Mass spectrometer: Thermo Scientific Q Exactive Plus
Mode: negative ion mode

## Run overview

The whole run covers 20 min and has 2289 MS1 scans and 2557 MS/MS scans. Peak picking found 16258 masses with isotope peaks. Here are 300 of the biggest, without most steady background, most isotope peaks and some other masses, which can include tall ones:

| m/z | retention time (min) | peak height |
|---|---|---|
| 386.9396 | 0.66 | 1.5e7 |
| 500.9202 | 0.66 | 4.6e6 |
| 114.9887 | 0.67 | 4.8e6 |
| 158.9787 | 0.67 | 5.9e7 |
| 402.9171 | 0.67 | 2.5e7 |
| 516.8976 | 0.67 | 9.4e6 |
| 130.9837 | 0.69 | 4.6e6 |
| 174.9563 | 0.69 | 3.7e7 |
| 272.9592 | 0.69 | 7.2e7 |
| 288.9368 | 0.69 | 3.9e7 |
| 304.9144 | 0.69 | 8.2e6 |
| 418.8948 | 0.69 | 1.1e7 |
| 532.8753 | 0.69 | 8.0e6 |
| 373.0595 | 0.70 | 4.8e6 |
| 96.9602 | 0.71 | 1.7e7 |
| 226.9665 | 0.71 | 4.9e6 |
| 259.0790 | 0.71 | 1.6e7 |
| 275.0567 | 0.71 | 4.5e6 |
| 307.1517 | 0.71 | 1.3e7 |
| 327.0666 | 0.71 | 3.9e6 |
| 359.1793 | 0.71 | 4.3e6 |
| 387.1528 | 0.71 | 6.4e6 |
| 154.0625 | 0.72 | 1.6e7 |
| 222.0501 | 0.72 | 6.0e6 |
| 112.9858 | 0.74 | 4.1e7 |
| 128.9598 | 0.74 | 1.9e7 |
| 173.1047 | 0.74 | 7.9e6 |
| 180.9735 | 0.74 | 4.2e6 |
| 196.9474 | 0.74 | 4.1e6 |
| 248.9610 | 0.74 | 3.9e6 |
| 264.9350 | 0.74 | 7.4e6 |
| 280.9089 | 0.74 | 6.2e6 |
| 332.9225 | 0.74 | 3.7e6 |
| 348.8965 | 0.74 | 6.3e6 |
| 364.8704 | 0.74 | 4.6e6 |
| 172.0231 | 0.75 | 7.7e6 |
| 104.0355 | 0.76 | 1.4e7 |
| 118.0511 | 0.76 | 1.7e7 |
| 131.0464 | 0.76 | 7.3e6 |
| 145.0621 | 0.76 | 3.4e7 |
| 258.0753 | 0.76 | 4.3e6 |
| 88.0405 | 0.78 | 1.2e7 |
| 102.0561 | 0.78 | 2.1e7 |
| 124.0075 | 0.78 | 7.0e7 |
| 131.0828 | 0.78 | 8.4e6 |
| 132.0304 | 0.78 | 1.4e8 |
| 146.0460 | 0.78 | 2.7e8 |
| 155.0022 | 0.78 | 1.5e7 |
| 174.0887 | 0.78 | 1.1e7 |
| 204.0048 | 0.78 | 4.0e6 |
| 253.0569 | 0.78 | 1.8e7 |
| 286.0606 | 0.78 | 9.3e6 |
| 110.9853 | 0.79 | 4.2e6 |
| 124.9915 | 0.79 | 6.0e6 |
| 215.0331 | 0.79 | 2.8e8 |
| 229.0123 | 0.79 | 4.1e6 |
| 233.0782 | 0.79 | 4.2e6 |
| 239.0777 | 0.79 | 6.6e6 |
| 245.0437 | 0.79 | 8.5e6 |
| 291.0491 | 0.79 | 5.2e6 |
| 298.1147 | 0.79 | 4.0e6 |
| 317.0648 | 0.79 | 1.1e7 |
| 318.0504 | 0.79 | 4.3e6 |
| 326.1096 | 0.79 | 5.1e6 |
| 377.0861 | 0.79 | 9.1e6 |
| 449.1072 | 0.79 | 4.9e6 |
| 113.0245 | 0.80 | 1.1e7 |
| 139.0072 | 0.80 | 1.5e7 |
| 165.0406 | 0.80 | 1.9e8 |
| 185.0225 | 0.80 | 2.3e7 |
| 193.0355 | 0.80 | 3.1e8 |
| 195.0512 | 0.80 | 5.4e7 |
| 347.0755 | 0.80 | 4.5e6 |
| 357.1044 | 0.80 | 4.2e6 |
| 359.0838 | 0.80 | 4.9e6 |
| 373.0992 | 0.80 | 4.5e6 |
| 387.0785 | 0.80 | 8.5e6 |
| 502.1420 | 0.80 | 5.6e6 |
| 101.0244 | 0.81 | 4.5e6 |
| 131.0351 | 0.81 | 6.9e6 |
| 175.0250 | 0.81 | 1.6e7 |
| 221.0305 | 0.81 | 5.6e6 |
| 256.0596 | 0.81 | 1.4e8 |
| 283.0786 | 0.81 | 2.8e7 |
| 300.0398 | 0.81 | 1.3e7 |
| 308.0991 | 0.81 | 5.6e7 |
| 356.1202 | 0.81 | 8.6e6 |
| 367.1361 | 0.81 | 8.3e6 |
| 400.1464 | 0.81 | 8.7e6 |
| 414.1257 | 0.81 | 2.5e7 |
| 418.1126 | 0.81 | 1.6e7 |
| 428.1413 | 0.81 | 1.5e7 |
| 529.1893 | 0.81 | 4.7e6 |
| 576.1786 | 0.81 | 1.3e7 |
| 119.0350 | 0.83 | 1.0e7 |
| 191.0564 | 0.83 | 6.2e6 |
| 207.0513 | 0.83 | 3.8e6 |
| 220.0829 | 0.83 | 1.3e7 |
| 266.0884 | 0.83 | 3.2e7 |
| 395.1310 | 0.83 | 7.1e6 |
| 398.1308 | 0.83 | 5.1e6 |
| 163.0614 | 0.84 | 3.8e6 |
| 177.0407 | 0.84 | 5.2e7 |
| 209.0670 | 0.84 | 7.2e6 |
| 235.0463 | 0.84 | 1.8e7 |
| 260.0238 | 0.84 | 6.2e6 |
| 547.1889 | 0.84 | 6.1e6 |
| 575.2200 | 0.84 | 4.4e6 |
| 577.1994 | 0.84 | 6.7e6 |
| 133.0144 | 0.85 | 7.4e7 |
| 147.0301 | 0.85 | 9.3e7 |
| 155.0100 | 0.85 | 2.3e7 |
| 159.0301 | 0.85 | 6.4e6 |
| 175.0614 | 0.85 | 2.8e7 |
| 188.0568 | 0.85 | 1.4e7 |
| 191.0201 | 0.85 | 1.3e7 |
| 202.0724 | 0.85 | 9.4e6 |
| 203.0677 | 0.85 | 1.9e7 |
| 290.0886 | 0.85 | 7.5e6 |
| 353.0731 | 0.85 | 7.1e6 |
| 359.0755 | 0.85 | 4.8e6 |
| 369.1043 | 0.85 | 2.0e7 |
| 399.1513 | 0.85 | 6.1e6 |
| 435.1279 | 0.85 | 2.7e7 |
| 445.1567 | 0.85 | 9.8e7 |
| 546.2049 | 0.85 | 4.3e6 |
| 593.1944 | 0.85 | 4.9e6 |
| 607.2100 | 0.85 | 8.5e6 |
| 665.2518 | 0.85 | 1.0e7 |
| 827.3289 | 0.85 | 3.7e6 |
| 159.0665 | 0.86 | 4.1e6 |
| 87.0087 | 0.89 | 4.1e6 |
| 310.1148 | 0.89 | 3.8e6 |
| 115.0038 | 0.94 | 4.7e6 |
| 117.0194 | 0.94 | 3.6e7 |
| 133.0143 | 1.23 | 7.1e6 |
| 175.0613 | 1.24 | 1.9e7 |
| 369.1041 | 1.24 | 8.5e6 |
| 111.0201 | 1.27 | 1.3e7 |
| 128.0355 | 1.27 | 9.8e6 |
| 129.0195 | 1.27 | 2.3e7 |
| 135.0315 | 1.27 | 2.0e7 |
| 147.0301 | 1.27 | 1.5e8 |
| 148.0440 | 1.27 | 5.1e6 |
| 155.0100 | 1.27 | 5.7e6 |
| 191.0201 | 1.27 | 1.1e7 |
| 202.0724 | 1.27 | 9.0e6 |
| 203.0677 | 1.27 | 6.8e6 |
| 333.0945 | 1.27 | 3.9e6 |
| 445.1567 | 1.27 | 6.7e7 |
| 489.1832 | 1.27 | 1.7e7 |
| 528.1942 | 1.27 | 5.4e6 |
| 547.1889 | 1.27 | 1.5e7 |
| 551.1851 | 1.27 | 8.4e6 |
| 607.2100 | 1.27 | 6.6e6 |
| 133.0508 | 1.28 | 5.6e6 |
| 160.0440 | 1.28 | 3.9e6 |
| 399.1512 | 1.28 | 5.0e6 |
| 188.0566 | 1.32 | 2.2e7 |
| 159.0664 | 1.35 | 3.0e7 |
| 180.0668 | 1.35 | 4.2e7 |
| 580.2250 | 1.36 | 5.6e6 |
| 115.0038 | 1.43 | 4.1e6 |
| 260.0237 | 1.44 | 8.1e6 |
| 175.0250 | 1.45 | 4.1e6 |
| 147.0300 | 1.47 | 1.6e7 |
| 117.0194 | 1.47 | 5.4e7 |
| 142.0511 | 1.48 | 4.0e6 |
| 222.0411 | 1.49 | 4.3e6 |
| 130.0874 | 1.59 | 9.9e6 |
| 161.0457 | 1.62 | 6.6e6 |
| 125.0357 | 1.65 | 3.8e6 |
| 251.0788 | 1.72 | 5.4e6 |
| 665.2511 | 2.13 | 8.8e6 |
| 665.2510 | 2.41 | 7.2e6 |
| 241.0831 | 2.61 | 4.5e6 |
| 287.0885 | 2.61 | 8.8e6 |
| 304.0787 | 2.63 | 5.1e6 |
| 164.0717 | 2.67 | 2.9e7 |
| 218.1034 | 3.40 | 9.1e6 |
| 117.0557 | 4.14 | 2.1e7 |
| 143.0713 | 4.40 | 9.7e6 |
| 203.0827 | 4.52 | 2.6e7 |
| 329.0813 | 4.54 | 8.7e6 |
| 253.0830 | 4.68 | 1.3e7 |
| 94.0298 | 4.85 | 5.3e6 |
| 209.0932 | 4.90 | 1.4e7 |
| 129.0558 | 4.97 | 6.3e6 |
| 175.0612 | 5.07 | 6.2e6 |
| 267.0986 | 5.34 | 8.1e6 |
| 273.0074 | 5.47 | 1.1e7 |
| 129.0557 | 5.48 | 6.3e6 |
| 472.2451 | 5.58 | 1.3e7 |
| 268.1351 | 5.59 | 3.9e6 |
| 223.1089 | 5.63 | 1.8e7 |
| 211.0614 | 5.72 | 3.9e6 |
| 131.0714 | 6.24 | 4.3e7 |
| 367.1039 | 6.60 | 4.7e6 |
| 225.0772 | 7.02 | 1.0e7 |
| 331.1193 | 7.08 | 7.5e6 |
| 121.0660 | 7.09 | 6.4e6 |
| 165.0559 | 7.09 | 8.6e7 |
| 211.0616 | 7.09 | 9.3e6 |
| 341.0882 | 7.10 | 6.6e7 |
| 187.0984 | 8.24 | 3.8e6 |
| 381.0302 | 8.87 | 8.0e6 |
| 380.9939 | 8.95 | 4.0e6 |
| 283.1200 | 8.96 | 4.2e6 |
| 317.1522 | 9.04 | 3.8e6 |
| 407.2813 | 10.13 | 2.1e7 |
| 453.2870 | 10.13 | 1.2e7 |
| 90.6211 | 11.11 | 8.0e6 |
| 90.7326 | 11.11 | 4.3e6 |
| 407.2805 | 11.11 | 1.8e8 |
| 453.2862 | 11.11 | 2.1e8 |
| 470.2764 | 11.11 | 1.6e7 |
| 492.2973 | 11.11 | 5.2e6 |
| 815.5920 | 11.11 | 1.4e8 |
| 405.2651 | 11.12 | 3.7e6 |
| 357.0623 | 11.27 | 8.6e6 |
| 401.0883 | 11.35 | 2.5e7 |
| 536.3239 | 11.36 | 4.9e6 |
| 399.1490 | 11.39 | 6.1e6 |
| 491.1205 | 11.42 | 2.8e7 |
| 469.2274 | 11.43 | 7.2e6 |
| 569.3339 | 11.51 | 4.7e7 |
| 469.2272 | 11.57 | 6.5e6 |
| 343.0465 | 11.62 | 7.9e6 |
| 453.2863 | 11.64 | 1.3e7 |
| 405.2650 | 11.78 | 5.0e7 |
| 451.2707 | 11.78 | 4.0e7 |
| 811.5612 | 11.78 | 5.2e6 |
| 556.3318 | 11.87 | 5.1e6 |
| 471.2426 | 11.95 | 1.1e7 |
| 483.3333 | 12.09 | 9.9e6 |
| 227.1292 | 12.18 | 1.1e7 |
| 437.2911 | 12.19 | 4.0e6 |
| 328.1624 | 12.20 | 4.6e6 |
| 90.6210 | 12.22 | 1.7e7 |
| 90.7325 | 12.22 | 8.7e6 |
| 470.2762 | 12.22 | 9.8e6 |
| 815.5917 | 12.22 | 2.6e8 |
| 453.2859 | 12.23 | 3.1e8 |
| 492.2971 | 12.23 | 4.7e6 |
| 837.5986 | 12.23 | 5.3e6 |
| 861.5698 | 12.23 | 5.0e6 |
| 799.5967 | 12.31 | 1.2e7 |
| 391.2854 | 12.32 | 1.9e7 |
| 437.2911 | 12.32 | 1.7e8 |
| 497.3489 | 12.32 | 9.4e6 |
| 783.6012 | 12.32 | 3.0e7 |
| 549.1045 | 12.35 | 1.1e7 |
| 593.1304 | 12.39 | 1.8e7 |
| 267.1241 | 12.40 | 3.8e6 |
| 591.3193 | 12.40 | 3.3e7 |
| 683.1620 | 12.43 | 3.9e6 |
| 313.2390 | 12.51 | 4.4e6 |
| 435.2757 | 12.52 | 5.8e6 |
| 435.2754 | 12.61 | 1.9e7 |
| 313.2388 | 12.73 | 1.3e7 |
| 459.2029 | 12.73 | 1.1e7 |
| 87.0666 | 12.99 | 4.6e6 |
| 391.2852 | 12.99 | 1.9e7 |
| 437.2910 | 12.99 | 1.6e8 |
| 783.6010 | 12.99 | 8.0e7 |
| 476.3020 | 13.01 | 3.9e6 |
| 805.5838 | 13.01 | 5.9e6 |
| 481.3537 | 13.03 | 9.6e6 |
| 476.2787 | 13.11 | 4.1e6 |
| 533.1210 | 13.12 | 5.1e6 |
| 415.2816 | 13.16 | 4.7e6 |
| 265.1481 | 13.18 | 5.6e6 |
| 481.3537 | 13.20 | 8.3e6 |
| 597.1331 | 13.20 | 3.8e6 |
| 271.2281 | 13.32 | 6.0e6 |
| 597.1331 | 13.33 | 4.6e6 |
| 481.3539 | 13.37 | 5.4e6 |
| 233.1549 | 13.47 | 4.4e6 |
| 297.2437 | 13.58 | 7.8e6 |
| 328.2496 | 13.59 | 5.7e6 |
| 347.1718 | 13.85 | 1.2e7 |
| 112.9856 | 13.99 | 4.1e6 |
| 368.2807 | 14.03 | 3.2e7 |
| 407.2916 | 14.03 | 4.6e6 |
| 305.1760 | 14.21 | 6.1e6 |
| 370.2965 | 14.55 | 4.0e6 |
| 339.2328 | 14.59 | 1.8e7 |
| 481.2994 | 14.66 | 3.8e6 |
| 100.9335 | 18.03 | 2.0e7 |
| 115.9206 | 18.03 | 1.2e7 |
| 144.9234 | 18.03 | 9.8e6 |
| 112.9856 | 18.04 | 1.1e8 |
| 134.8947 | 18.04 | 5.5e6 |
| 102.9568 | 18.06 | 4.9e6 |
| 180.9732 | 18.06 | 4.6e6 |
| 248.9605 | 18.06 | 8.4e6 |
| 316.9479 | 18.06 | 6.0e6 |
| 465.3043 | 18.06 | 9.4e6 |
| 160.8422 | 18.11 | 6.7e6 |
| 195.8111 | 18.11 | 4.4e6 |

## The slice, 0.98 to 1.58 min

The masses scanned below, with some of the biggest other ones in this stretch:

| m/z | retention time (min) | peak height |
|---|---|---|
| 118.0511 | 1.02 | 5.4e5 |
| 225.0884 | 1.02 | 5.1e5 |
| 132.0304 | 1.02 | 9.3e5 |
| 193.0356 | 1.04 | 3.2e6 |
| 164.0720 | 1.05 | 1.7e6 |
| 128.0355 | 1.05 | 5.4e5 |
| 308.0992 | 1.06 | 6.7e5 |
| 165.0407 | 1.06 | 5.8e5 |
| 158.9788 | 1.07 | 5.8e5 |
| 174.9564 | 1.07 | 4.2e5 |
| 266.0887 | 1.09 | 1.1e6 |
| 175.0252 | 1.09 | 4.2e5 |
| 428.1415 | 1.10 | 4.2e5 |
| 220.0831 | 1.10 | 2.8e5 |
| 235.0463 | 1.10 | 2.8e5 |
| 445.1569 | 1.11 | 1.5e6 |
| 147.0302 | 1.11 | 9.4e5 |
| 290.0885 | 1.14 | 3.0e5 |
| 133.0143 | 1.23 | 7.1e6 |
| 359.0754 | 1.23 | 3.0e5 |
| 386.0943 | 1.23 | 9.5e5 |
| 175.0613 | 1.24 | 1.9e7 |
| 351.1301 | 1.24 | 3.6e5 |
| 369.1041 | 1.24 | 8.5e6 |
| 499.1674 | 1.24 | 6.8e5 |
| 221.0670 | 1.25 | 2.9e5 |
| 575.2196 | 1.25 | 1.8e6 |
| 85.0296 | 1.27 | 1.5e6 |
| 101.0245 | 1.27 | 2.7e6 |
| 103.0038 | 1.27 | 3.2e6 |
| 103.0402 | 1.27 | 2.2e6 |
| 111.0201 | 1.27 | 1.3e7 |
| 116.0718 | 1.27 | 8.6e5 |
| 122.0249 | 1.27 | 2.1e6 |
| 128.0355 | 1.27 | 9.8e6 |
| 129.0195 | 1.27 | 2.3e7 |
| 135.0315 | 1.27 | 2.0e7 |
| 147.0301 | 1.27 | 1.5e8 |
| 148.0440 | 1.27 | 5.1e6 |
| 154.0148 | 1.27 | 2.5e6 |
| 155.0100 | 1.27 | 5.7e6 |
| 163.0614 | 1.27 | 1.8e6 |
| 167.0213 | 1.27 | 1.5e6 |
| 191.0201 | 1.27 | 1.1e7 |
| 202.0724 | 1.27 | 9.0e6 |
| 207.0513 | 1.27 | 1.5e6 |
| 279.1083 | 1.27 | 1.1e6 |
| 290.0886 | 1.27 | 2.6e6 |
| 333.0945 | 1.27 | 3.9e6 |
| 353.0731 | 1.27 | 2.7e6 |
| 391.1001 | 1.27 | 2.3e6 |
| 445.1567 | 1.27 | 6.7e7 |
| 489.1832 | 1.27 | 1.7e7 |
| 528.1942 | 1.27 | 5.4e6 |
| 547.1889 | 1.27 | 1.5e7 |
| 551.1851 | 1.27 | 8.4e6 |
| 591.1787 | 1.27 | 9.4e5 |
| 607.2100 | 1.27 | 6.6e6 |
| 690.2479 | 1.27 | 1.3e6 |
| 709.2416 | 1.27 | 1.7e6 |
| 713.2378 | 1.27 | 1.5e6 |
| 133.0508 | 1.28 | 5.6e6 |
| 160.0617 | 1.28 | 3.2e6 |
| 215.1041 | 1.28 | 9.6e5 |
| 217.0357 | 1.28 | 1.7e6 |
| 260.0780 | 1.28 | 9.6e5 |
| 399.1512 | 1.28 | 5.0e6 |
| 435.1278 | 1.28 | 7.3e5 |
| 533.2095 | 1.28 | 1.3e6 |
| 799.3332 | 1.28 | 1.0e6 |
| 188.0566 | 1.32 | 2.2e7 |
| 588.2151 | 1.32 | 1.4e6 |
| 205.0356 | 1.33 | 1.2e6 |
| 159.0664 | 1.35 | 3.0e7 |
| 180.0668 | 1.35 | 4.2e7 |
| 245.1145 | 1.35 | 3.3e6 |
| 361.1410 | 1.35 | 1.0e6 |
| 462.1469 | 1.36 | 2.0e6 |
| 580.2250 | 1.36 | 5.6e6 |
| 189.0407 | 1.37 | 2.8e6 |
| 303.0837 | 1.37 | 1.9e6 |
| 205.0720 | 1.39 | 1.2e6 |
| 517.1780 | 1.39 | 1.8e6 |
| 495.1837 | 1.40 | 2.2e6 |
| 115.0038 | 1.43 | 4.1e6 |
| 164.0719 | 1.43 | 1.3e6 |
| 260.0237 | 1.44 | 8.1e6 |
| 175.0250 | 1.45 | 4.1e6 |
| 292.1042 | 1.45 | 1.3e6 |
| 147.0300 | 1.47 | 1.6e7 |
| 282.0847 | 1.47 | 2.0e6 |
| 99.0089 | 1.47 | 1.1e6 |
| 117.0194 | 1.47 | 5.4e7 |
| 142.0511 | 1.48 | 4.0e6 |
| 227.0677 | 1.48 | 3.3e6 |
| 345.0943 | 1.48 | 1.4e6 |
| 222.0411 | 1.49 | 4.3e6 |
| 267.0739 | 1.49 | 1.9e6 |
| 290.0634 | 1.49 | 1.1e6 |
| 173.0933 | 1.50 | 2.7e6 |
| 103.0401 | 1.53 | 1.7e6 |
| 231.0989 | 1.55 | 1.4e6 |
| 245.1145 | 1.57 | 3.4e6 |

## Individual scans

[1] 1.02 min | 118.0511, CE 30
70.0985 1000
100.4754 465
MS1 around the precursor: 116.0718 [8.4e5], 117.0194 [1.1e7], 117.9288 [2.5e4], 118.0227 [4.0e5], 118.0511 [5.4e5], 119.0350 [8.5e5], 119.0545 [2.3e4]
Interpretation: Tentative composition C4H8NO3-. This scan alone may not settle the call. Some main peaks are unassigned, so the spectrum may be mixed.

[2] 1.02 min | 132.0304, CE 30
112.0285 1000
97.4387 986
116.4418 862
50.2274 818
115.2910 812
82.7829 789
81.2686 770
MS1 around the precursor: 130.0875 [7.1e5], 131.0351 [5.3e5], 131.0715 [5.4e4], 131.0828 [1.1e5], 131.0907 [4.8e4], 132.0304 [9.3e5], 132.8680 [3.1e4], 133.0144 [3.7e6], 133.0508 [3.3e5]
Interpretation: Composition C4H6NO4-; not identified further. This scan alone may not settle the call. Some main peaks are unassigned, so the spectrum may be mixed.

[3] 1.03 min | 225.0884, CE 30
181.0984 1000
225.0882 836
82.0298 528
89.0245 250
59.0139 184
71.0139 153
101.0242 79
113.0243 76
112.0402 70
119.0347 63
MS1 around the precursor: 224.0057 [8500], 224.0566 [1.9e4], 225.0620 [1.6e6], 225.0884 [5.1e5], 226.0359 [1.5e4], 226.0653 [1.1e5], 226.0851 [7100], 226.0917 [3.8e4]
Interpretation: [M-H]- of C10H14N2O4; probably PyroGlu-Pro, O=C1CCC(C(=O)N2CCCC2C(=O)O)N1 or a near isomer. The spectrum may be mixed.
Candidates for C10H14N2O4 [M-H]-, with the chance of each: PyroGlu-Pro, O=C1CCC(C(=O)N2CCCC2C(=O)O)N1 45%; O=C(O)C1CCC(=O)N1C(=O)C1CCCN1 9%; Cyclo(Pro-Glu), O=C(O)CCC1NC(=O)C2CCCN2C1=O 5%; something else 41%
Peak assignments: 225.0882 precursor; 181.0984 C9H13N2O2- (loss of CO2); 119.0347 C4H7O4-; 113.0243 C5H5O3-; 112.0402 C5H6NO2-; 101.0242 C4H5O3-; 89.0245 C3H5O3-; 82.0298 C4H4NO-; 71.0139 C3H3O2-; 59.0139 C2H3O2-

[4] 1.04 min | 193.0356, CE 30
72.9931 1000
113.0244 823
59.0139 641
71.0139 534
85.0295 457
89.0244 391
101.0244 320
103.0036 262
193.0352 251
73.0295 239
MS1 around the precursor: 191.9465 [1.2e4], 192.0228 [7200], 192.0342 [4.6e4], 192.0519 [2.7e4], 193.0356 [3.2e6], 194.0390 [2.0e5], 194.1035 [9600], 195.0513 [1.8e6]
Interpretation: Composition C6H9O7-; not identified further.
Peak assignments: 193.0352 precursor; 113.0244 C5H5O3- (loss of CH4O4); 103.0036 C3H3O4- (loss of C3H6O3); 101.0244 C4H5O3- (loss of C2H4O4); 89.0244 C3H5O3-; 85.0295 C4H5O2-; 73.0295 C3H5O2-; 72.9931 C2HO3-; 71.0139 C3H3O2-; 59.0139 C2H3O2-

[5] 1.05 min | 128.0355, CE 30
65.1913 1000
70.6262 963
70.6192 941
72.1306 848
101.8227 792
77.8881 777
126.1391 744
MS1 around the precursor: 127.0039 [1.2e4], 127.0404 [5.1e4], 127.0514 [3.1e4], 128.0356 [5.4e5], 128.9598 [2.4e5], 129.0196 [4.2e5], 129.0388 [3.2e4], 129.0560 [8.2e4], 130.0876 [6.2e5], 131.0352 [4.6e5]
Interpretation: Composition C5H6NO3-; not identified further. This scan alone may not settle the call. Some main peaks are unassigned, so the spectrum may be mixed.

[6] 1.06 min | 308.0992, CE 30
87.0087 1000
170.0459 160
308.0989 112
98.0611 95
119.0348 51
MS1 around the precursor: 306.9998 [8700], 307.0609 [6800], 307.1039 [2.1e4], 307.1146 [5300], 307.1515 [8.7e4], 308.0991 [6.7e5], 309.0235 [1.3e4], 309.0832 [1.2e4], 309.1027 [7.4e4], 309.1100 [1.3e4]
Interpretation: Putatively N-acetylneuraminate (C11H19NO9, [M-H]-): CC(=O)NC1C(O)CC(O)(C(=O)O)OC1C(O)C(O)CO The spectrum does not separate it from Aceneuramic acid (CC(=O)NC(C(O)CC(=O)C(=O)O)C(O)C(O)C(O)CO).
Peak assignments: 308.0989 precursor; 170.0459 C7H8NO4-; 119.0348 C4H7O4-; 98.0611 C5H8NO-; 87.0087 C3H3O3-

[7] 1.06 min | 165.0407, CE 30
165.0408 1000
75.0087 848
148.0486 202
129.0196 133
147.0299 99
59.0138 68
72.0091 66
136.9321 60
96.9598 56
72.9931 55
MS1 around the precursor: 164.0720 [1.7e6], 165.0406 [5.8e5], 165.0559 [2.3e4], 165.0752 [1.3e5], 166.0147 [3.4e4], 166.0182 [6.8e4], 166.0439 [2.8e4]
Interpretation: Composition C5H9O6-; not identified further.
Peak assignments: 165.0408 precursor; 147.0299 C5H7O5- (loss of H2O); 129.0196 C5H5O4- (loss of 2 H2O); 75.0087 C2H3O3- (loss of C3H6O3); 72.9931 C2HO3- (loss of C3H8O3); 59.0138 C2H3O2-

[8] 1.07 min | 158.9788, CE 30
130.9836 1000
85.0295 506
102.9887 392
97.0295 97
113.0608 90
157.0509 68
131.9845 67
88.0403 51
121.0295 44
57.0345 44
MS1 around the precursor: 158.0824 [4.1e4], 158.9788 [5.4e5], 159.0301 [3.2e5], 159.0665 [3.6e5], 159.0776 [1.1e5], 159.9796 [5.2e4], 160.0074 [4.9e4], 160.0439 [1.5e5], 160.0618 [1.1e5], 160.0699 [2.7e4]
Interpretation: Likely magnesium adduct ion: MgC3H3O6-. This scan alone may not settle the call. The spectrum may be mixed.

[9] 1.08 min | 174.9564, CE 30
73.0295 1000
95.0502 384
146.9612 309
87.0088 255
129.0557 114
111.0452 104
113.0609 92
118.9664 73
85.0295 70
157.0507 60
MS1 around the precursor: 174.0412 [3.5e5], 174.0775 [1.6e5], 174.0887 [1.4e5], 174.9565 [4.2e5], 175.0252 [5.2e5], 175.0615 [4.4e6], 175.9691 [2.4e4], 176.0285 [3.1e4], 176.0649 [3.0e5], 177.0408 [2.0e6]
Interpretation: Likely inorganic or metal-containing ion. This scan alone may not settle the call. The spectrum may be mixed.

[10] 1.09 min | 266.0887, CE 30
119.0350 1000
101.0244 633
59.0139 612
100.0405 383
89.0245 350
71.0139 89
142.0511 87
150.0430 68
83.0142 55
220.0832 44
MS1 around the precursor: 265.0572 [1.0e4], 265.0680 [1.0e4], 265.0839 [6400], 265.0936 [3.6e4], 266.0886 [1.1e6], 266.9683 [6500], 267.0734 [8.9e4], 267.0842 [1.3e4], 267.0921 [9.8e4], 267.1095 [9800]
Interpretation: [M+HCOO]-, C8H15NO6, CC(O)=NC1C(O)OC(CO)C(O)C1O, N-acetylglucosamine [level 2] Alternative with the same formula: N-Acetyl-D-Mannosamine (CC(O)=NC(C=O)C(O)C(O)C(O)CO).
Peak assignments: 220.0832 C8H14NO6- (loss of CH2O2); 142.0511 C6H8NO3-; 119.0350 C4H7O4-; 101.0244 C4H5O3-; 100.0405 C4H6NO2-; 89.0245 C3H5O3-; 83.0142 C4H3O2-; 71.0139 C3H3O2-; 59.0139 C2H3O2-

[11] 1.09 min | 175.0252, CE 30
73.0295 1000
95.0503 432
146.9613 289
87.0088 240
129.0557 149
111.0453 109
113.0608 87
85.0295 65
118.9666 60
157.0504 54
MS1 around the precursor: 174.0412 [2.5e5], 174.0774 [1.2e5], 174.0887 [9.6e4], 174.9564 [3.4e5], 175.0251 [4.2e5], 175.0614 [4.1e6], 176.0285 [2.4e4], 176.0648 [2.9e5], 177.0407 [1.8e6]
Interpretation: Composition C6H7O6-; not identified further.
Peak assignments: 87.0088 C3H3O3- (loss of C3H4O3); 85.0295 C4H5O2- (loss of C2H2O4); 73.0295 C3H5O2-

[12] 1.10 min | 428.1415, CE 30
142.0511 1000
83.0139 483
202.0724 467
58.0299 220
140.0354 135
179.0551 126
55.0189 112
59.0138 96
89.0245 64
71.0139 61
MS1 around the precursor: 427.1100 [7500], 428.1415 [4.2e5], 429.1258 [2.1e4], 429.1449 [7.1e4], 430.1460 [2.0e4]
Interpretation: Composition C15H26NO13-; not identified further.
Peak assignments: 202.0724 C8H12NO5-; 142.0511 C6H8NO3-; 140.0354 C6H6NO3-; 89.0245 C3H5O3-; 83.0139 C4H3O2-; 71.0139 C3H3O2-; 59.0138 C2H3O2-; 58.0299 C2H4NO-; 55.0189 C3H3O-

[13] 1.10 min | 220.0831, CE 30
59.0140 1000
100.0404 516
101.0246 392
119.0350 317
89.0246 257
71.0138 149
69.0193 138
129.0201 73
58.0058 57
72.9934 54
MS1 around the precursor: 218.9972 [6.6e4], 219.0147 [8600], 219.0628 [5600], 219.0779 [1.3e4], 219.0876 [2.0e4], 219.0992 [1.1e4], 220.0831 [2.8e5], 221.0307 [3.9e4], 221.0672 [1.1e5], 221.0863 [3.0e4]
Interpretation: [M-H]- of N-acetylglucosamine (C8H15NO6); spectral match. CC(O)=NC1C(O)OC(CO)C(O)C1O Could also be N-Acetyl-D-Mannosamine (CC(O)=NC(C=O)C(O)C(O)C(O)CO).
Peak assignments: 119.0350 C4H7O4-; 101.0246 C4H5O3-; 100.0404 C4H6NO2-; 89.0246 C3H5O3-; 72.9934 C2HO3-; 71.0138 C3H3O2-; 59.0140 C2H3O2-

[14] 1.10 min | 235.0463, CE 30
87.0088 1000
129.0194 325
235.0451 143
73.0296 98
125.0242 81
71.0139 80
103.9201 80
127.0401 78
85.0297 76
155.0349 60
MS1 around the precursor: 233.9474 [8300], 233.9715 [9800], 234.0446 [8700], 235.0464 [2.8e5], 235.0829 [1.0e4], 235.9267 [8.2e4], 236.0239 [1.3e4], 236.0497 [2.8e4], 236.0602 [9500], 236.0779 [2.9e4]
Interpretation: Composition C8H11O8-; not identified further.
Peak assignments: 235.0451 precursor; 155.0349 C7H7O4- (loss of CH4O4); 129.0194 C5H5O4-; 127.0401 C6H7O3-; 125.0242 C6H5O3-; 87.0088 C3H3O3-; 85.0297 C4H5O2-; 73.0296 C3H5O2-; 71.0139 C3H3O2-

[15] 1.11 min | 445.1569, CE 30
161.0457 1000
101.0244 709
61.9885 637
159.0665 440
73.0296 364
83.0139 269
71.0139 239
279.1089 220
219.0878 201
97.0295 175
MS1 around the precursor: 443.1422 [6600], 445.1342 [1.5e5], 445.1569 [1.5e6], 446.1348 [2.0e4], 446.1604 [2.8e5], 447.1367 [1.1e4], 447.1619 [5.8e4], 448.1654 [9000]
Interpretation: Composition C16H29O14-; not identified further.
Peak assignments: 279.1089 C11H19O8-; 219.0878 C9H15O6-; 161.0457 C6H9O5-; 159.0665 C7H11O4-; 101.0244 C4H5O3-; 97.0295 C5H5O2-; 83.0139 C4H3O2-; 73.0296 C3H5O2-; 71.0139 C3H3O2-

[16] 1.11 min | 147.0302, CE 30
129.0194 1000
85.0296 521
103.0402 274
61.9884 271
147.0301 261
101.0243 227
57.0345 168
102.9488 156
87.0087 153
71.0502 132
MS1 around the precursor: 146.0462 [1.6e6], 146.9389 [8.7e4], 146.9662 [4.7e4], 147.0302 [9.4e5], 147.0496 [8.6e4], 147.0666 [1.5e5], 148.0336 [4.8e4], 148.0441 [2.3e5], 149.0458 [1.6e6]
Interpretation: [M-H]- of C5H8O5. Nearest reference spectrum 2-Hydroxyglutaric acid, C(CC(O)C(=O)O)C(=O)O; the fit is partial, so an isomer is as likely. The spectrum does not separate it from 3-Hydroxyglutaric acid (O=C(O)CC(O)CC(=O)O).
Peak assignments: 147.0301 precursor; 129.0194 C5H5O4- (loss of H2O); 103.0402 C4H7O3- (loss of CO2); 101.0243 C4H5O3- (loss of CH2O2); 85.0296 C4H5O2- (loss of CH2O3); 57.0345 C3H5O- (loss of C2H2O4)

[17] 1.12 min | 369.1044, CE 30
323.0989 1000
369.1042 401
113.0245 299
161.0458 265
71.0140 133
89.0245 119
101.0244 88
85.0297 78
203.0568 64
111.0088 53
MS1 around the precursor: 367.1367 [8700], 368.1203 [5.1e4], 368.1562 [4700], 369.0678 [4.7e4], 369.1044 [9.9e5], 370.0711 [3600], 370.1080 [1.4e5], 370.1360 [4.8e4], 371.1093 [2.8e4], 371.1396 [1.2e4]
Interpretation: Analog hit: Trehalose | OCC1OC(OC2OC(CO)C(O)C(O)C2O)C(O)C(O)C1O | [M+HCOO]- | delta -18.0106 | -H2O. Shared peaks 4, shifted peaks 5. Ion formula C13H21O12-. The link is tentative.
Peak assignments: 369.1042 precursor; 323.0989 C12H19O10- (loss of CH2O2); 161.0458 C6H9O5-; 113.0245 C5H5O3-; 101.0244 C4H5O3-; 89.0245 C3H5O3-; 71.0140 C3H3O2-

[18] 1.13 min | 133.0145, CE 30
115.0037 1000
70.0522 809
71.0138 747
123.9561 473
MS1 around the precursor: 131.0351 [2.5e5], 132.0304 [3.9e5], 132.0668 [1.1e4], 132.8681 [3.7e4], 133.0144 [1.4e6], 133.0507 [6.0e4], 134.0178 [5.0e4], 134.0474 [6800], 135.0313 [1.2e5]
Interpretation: Composition C4H5O5-; not identified further.
Peak assignments: 115.0037 C4H3O4- (loss of H2O); 71.0138 C3H3O2- (loss of CH2O3)

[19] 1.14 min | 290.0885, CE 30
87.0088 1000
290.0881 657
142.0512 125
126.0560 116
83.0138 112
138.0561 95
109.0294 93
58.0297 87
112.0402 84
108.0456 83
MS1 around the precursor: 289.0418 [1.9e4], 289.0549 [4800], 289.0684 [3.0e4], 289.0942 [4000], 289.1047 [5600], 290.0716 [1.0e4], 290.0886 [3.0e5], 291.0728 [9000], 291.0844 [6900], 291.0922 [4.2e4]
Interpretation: C11H16NO8-; most likely C11H17NO8 as [M-H]-. No structure assigned.
Candidates for C11H17NO8 [M-H]-, with the chance of each: 5-N-Acetyl-2-deoxy-2,3-didehydro-neuraminic acid, CC(=O)NC1C(O)C=C(C(=O)O)OC1C(O)C(O)CO 27%; CC(=O)NC1C2CC(O)(OC1C(O)C(O)CO)C(=O)O2 15%; CC(=O)NC1C(O)CC2(OC2=O)OC1C(O)C(O)CO 6%; C=C(OC1C(O)C(CO)OC(O)C1NC(C)=O)C(=O)O 3%; something else 49%
Peak assignments: 290.0881 precursor; 142.0512 C6H8NO3-; 138.0561 C7H8NO2-; 126.0560 C6H8NO2-; 112.0402 C5H6NO2-; 109.0294 C6H5O2-; 108.0456 C6H6NO-; 87.0088 C3H3O3-; 83.0138 C4H3O2-; 58.0297 C2H4NO-

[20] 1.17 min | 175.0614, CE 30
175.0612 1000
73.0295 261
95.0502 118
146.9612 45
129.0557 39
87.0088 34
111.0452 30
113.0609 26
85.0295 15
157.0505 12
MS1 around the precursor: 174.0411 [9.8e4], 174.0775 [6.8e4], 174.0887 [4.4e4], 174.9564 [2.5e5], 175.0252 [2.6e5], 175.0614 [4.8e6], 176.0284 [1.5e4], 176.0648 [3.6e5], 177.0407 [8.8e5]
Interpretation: Composition C7H11O5-; not identified further.
Peak assignments: 175.0612 precursor; 157.0505 C7H9O4- (loss of H2O); 129.0557 C6H9O3- (loss of CH2O2); 113.0609 C6H9O2- (loss of CH2O3); 111.0452 C6H7O2- (loss of CH2O2 + H2O); 95.0502 C6H7O- (loss of CH4O4); 87.0088 C3H3O3- (loss of C4H8O2); 85.0295 C4H5O2- (loss of C3H6O3); 73.0295 C3H5O2-

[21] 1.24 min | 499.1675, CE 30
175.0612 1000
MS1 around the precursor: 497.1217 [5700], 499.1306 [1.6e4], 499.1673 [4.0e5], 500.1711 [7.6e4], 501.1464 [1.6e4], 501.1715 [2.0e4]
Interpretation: Tentative composition C19H31O15-.
Peak assignments: 175.0612 C7H11O5-

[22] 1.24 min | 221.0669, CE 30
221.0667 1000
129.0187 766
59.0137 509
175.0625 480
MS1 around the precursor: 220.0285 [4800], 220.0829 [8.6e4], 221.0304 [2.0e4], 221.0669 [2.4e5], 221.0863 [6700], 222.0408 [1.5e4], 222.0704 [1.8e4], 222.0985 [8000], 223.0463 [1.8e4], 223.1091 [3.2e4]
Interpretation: Comes out with scan 20, and the two masses fit one molecule, C7H12O5, as [M-H]- there and [M+HCOO]- here. That would make the ion C8H13O7-.
Peak assignments: 221.0667 precursor; 129.0187 C5H5O4- (loss of C3H8O3); 59.0137 C2H3O2-

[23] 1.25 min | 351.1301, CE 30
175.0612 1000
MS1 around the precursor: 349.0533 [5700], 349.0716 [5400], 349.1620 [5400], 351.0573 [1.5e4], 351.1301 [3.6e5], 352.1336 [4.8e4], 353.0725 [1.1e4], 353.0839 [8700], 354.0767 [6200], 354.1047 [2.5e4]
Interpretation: Appears at about the same time as scan 20, and together they fit one molecule, C7H12O5, as [M-H]- there and [2M-H]- here. So this ion is probably C14H23O10-.
Peak assignments: 175.0612 C7H11O5-

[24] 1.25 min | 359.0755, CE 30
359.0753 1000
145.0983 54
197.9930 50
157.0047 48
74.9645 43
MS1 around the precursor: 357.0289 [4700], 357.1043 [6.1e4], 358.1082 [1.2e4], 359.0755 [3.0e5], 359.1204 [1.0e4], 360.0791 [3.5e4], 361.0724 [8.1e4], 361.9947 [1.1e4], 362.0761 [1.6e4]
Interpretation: Elutes with scan 17, and the two masses fit one molecule, C12H20O10, as [M+HCOO]- there and [M+Cl]- here. So this ion is probably C12H20ClO10-.

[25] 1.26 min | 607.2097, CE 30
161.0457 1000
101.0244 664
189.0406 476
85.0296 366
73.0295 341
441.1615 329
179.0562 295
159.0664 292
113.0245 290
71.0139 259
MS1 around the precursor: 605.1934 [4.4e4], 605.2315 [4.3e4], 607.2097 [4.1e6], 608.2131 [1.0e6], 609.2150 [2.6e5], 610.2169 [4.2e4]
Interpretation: Composition C22H39O19-; not identified further.
Peak assignments: 441.1615 C17H29O13-; 189.0406 C7H9O6-; 179.0562 C6H11O6-; 161.0457 C6H9O5-; 159.0664 C7H11O4-; 113.0245 C5H5O3-; 101.0244 C4H5O3-; 85.0296 C4H5O2-; 73.0295 C3H5O2-; 71.0139 C3H3O2-

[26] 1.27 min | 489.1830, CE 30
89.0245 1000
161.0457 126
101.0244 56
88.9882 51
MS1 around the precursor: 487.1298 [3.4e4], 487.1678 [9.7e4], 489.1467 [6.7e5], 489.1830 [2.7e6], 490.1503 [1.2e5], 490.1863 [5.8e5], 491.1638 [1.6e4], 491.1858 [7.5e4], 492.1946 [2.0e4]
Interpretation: Tentative composition C18H33O15-.
Peak assignments: 161.0457 C6H9O5-; 101.0244 C4H5O3-; 89.0245 C3H5O3-; 88.9882 C2HO4-

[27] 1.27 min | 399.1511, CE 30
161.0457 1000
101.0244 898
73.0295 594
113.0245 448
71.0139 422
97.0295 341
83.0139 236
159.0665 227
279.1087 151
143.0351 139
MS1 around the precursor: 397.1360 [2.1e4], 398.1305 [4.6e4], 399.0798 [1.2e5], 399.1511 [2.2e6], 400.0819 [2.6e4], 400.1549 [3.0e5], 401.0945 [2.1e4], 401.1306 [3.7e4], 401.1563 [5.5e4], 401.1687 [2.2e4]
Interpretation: C15H27O12-; most likely C15H28O12 as [M-H]-. No structure assigned.
Candidates for C15H28O12 [M-H]-, with the chance of each: CC(O)COC1C(O)C(CO)OC(OC2C(CO)OC(O)C(O)C2O)C1O 18%; CC(O)COCC1OC(OC2C(CO)OC(O)C(O)C2O)C(O)C(O)C1O (in silico) 4%; OCCCOCC1OC(OC2C(CO)OC(O)C(O)C2O)C(O)C(O)C1O 4%; CC(O)COC1C(OC2C(CO)OC(O)C(O)C2O)OC(CO)C(O)C1O 3%; something else 71%
Peak assignments: 279.1087 C11H19O8-; 161.0457 C6H9O5-; 159.0665 C7H11O4-; 143.0351 C6H7O4-; 113.0245 C5H5O3-; 101.0244 C4H5O3-; 97.0295 C5H5O2-; 83.0139 C4H3O2-; 73.0295 C3H5O2-; 71.0139 C3H3O2-

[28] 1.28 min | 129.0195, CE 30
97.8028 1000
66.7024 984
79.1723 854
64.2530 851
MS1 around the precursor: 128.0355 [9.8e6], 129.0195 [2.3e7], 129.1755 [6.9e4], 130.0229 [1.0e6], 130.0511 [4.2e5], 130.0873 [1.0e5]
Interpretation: Composition C5H5O4-; not identified further. Another ion of the same compound would help confirm this. Some main peaks are unassigned, so the spectrum may be mixed.

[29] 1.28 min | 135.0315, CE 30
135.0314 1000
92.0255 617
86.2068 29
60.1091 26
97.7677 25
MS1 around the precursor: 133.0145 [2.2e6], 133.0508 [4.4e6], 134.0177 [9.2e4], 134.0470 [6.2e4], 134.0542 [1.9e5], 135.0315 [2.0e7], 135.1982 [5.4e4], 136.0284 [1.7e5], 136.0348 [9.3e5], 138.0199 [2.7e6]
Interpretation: Composition C5H3N4O-; not identified further. This scan alone may not settle the call.
Peak assignments: 135.0314 precursor; 92.0255 C4H2N3- (loss of HNCO)

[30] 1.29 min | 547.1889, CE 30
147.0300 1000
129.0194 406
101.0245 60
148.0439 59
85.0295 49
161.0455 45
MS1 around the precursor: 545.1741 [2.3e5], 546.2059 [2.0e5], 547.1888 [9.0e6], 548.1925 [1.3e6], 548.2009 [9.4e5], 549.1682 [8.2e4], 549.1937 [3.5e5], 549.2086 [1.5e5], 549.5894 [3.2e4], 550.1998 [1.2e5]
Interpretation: Composition C20H35O17-; not identified further. Another ion of the same compound would help confirm this.
Peak assignments: 161.0455 C6H9O5-; 147.0300 C5H7O5-; 129.0194 C5H5O4-; 101.0245 C4H5O3-; 85.0295 C4H5O2-

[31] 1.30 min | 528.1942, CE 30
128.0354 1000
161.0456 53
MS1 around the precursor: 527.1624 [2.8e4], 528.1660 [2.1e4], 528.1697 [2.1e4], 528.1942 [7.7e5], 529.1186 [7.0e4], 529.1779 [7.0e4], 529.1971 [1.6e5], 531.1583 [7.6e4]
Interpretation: No formula scored well. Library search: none.

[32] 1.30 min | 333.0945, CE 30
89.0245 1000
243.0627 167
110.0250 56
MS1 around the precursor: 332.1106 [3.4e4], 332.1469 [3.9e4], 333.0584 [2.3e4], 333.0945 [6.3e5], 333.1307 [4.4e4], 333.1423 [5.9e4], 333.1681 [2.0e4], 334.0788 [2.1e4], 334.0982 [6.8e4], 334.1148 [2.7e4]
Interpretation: Tentative composition C12H17N2O9-.
Peak assignments: 243.0627 C9H11N2O6- (loss of C3H6O3); 110.0250 C5H4NO2-; 89.0245 C3H5O3-

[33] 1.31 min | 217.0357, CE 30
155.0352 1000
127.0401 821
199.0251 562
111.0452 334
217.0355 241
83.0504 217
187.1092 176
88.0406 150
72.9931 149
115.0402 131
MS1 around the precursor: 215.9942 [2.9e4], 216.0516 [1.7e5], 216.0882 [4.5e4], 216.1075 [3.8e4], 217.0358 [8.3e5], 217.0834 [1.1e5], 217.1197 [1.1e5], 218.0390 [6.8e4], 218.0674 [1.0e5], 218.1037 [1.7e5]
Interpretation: Composition C8H9O7-; not identified further.
Peak assignments: 217.0355 precursor; 199.0251 C8H7O6- (loss of H2O); 155.0352 C7H7O4- (loss of CH2O3); 127.0401 C6H7O3- (loss of C2H2O4); 115.0402 C5H7O3-; 111.0452 C6H7O2-; 83.0504 C5H7O-; 72.9931 C2HO3-

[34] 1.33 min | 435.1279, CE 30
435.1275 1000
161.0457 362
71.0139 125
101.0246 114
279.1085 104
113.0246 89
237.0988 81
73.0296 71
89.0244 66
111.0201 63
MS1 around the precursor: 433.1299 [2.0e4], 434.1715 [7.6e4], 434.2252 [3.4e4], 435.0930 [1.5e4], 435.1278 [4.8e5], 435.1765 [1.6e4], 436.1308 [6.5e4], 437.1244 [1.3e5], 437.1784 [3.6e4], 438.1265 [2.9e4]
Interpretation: Comes out with scan 27, and the two masses fit one molecule, C15H28O12, as [M-H]- there and [M+Cl]- here. The ion is then C15H28ClO12-.
Peak assignments: 435.1275 precursor; 279.1085 C11H19O8-; 237.0988 C9H17O7-; 161.0457 C6H9O5-; 113.0246 C5H5O3-; 101.0246 C4H5O3-; 89.0244 C3H5O3-; 73.0296 C3H5O2-; 71.0139 C3H3O2-

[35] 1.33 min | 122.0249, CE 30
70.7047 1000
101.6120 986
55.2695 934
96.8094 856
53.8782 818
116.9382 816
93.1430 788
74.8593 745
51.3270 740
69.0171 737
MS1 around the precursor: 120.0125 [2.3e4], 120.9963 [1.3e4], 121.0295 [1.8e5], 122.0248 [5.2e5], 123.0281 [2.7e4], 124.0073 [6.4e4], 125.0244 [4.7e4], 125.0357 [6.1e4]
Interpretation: Tentative composition C6H4NO2-. This scan alone may not settle the call. Some main peaks are unassigned, so the spectrum may be mixed.

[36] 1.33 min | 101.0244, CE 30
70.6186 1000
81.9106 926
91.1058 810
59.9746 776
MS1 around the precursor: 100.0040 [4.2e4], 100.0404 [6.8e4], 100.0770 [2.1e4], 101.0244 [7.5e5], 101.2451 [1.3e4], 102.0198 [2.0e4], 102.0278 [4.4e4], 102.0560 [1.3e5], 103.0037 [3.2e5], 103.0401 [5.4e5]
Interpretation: Comes out with scan 27, which has this ion among its fragments, so it may be a piece broken off in the ion source. From this scan alone: Tentative composition C4H5O3-. Possibly formed in the source. Some main peaks are unassigned, so the spectrum may be mixed.

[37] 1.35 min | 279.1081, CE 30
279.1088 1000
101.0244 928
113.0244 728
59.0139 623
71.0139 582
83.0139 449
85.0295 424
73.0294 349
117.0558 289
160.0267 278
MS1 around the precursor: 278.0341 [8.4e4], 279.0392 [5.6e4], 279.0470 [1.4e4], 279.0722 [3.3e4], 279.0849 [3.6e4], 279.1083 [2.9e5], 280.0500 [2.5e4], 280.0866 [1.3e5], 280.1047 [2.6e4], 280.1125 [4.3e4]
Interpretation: Comes out with scan 27, which has this ion among its fragments, so it may be a piece formed before the scan. Without that clue: Tentative composition C11H19O8-.
Peak assignments: 279.1088 precursor; 117.0558 C5H9O3-; 113.0244 C5H5O3-; 101.0244 C4H5O3-; 85.0295 C4H5O2-; 83.0139 C4H3O2-; 73.0294 C3H5O2-; 71.0139 C3H3O2-; 59.0139 C2H3O2-

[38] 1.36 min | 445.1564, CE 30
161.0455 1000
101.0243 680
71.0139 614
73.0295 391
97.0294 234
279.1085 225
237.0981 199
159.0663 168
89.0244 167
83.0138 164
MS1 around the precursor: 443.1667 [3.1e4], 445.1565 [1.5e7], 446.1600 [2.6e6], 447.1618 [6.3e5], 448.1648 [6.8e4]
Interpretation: Elutes with scan 27, and together they fit one molecule, C15H28O12, as [M-H]- there and [M+HCOO]- here. So this ion is probably C16H29O14-.
Peak assignments: 279.1085 C11H19O8-; 237.0981 C9H17O7-; 161.0455 C6H9O5-; 159.0663 C7H11O4-; 101.0243 C4H5O3-; 97.0294 C5H5O2-; 89.0244 C3H5O3-; 83.0138 C4H3O2-; 73.0295 C3H5O2-; 71.0139 C3H3O2-

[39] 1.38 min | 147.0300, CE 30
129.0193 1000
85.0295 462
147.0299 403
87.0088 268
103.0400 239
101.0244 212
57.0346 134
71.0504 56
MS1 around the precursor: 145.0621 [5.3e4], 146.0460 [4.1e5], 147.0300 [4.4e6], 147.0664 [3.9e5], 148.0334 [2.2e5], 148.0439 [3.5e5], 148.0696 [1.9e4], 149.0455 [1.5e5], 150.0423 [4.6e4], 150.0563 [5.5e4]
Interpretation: Composition C5H7O5-; not identified further.
Peak assignments: 147.0299 precursor; 129.0193 C5H5O4- (loss of H2O); 103.0400 C4H7O3- (loss of CO2); 101.0244 C4H5O3- (loss of CH2O2); 87.0088 C3H3O3- (loss of C2H4O2); 85.0295 C4H5O2- (loss of CH2O3); 57.0346 C3H5O- (loss of C2H2O4)

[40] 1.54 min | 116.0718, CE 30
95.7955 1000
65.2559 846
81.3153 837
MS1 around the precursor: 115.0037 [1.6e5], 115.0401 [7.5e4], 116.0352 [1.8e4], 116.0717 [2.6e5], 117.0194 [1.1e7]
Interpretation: Composition C5H10NO2-; not identified further. This scan alone may not settle the call. Some main peaks are unassigned, so the spectrum may be mixed.

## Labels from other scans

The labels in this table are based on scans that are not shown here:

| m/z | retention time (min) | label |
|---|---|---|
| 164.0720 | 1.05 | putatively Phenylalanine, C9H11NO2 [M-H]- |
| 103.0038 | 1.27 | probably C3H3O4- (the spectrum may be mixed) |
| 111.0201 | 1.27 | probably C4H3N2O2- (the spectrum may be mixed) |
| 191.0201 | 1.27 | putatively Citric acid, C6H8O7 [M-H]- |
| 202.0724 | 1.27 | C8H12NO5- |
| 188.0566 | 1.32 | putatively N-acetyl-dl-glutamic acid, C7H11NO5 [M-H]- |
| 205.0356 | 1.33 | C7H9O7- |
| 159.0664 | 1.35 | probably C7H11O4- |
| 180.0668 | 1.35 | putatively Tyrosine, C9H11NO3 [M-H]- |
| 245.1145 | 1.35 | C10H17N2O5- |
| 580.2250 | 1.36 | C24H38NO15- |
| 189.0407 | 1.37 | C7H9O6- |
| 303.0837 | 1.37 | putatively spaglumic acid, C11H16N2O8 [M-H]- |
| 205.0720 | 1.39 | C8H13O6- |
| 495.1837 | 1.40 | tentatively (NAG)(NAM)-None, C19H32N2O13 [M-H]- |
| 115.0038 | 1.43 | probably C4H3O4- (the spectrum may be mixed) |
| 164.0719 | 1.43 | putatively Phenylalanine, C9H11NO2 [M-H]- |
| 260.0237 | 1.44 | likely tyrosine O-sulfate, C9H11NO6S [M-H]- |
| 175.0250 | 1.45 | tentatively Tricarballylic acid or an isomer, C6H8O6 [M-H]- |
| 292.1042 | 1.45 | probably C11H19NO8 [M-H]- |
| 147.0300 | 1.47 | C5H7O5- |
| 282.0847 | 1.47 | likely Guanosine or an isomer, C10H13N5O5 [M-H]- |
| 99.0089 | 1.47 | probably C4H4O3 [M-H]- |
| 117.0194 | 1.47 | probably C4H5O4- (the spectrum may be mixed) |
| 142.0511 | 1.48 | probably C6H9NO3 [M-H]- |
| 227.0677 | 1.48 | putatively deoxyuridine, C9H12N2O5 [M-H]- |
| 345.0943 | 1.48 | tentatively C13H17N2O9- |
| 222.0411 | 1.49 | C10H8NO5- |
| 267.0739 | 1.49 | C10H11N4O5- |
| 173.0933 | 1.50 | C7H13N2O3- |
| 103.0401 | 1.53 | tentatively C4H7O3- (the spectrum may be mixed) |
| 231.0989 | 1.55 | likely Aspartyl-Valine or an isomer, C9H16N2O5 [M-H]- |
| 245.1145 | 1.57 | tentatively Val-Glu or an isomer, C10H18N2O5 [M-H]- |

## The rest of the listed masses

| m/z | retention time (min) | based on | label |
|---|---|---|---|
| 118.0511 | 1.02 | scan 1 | tentatively C4H8NO3- (the spectrum may be mixed) |
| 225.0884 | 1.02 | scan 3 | likely PyroGlu-Pro or an isomer, C10H14N2O4 [M-H]- (the spectrum may be mixed) |
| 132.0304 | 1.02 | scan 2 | probably C4H6NO4- (the spectrum may be mixed) |
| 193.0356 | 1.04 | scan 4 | C6H9O7- |
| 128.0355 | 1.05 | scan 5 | probably C5H6NO3- (the spectrum may be mixed) |
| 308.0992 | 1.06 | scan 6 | putatively N-acetylneuraminate or an isomer, C11H19NO9 [M-H]- |
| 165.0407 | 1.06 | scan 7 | C5H9O6- |
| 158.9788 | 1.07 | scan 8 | probably a magnesium adduct ion |
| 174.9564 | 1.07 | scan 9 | probably an inorganic or metal-containing ion |
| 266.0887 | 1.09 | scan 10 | putatively N-acetylglucosamine or an isomer, C8H15NO6 [M+HCOO]- |
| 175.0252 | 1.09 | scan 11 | C6H7O6- |
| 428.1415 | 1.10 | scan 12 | C15H26NO13- |
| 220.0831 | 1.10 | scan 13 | putatively N-acetylglucosamine or an isomer, C8H15NO6 [M-H]- |
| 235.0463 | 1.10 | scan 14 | C8H11O8- |
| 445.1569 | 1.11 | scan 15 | C16H29O14- |
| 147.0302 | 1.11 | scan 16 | tentatively 2-Hydroxyglutaric acid or an isomer, C5H8O5 [M-H]- |
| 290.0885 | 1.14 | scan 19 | probably C11H17NO8 [M-H]- |
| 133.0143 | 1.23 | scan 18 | C4H5O5- |
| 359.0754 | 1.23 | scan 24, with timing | probably [M+Cl]- of the molecule that gives 369.1041 (C12H20O10) |
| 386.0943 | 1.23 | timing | probably [M+NO3]- of the molecule that gives 369.1041 (C12H20O10) |
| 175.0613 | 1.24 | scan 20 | C7H11O5-, which with 221.0670 and 351.1301 fits [M-H]- of C7H12O5 |
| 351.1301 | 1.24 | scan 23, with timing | probably [2M-H]- of the molecule that gives 175.0613 (C7H12O5) |
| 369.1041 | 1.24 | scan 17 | C13H21O12-, which with 359.0754 and 386.0943 fits [M+HCOO]- of C12H20O10 |
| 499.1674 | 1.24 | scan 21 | tentatively C19H31O15- |
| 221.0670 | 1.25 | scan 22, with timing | probably [M+HCOO]- of the molecule that gives 175.0613 (C7H12O5) |
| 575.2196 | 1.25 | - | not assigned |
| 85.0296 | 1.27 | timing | probably an in-source fragment of the molecule that gives 147.0301 (C5H7O5-) |
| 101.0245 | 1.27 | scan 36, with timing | C4H5O3-, probably an in-source fragment of the molecule that gives 399.1512 (C15H28O12) |
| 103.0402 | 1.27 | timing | probably an in-source fragment of the molecule that gives 147.0301 (C5H7O5-) |
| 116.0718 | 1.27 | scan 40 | probably C5H10NO2- (the spectrum may be mixed) |
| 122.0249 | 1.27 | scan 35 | tentatively C6H4NO2- (the spectrum may be mixed) |
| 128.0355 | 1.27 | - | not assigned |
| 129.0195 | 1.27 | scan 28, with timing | C5H5O4-, probably an in-source fragment of the molecule that gives 147.0301 (C5H7O5-) |
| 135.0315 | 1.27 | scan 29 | probably C5H3N4O- |
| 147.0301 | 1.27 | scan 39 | C5H7O5- |
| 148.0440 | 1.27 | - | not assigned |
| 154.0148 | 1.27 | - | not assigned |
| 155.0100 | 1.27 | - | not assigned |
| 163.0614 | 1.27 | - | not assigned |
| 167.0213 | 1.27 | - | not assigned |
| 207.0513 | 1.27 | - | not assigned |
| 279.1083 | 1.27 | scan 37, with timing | C11H19O8-, probably an in-source fragment of the molecule that gives 399.1512 (C15H28O12) |
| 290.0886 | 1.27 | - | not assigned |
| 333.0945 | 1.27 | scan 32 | tentatively C12H17N2O9- |
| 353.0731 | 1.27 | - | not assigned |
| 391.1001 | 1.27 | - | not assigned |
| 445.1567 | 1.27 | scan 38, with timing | probably [M+HCOO]- of the molecule that gives 399.1512 (C15H28O12) |
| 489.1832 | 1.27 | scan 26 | tentatively C18H33O15- |
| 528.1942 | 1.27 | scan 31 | not assigned |
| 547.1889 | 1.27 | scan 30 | probably C20H35O17- |
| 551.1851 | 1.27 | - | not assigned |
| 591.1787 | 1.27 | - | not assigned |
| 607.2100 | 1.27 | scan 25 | C22H39O19- |
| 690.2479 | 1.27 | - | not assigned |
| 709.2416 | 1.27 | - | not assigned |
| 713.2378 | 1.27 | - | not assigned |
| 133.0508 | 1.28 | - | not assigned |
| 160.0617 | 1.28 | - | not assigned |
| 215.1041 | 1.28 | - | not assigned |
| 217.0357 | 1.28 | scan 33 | C8H9O7- |
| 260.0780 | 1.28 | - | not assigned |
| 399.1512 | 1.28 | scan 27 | probably C15H28O12 [M-H]- |
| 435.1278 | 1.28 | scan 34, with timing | probably [M+Cl]- of the molecule that gives 399.1512 (C15H28O12) |
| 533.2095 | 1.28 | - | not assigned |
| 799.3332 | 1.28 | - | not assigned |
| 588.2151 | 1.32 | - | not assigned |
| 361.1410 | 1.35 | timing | probably [2M-H]- of the molecule that gives 180.0668 (putatively Tyrosine) |
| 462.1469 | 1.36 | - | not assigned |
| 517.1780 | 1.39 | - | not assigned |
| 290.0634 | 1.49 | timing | probably [M+NO3]- of the molecule that gives 227.0677 (putatively deoxyuridine) |

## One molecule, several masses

- At 1.24 min, 3 masses probably come from one molecule, C7H12O5: 175.0613 [M-H]-, 221.0670 [M+HCOO]- and 351.1301 [2M-H]-.
- At 1.24 min, 3 masses probably come from one molecule, C12H20O10: 369.1041 [M+HCOO]-, 359.0754 [M+Cl]- and 386.0943 [M+NO3]-.
- At 1.28 min, 5 masses probably come from one molecule, C15H28O12: 399.1512 [M-H]-, 445.1567 [M+HCOO]-, 435.1278 [M+Cl]-, 101.0245 fragment and 279.1083 fragment.
- At 1.35 min, 2 masses probably come from one molecule, putatively Tyrosine (C9H11NO3): 180.0668 [M-H]- and 361.1410 [2M-H]-.
- At 1.48 min, 2 masses probably come from one molecule, putatively deoxyuridine (C9H12N2O5): 227.0677 [M-H]- and 290.0634 [M+NO3]-.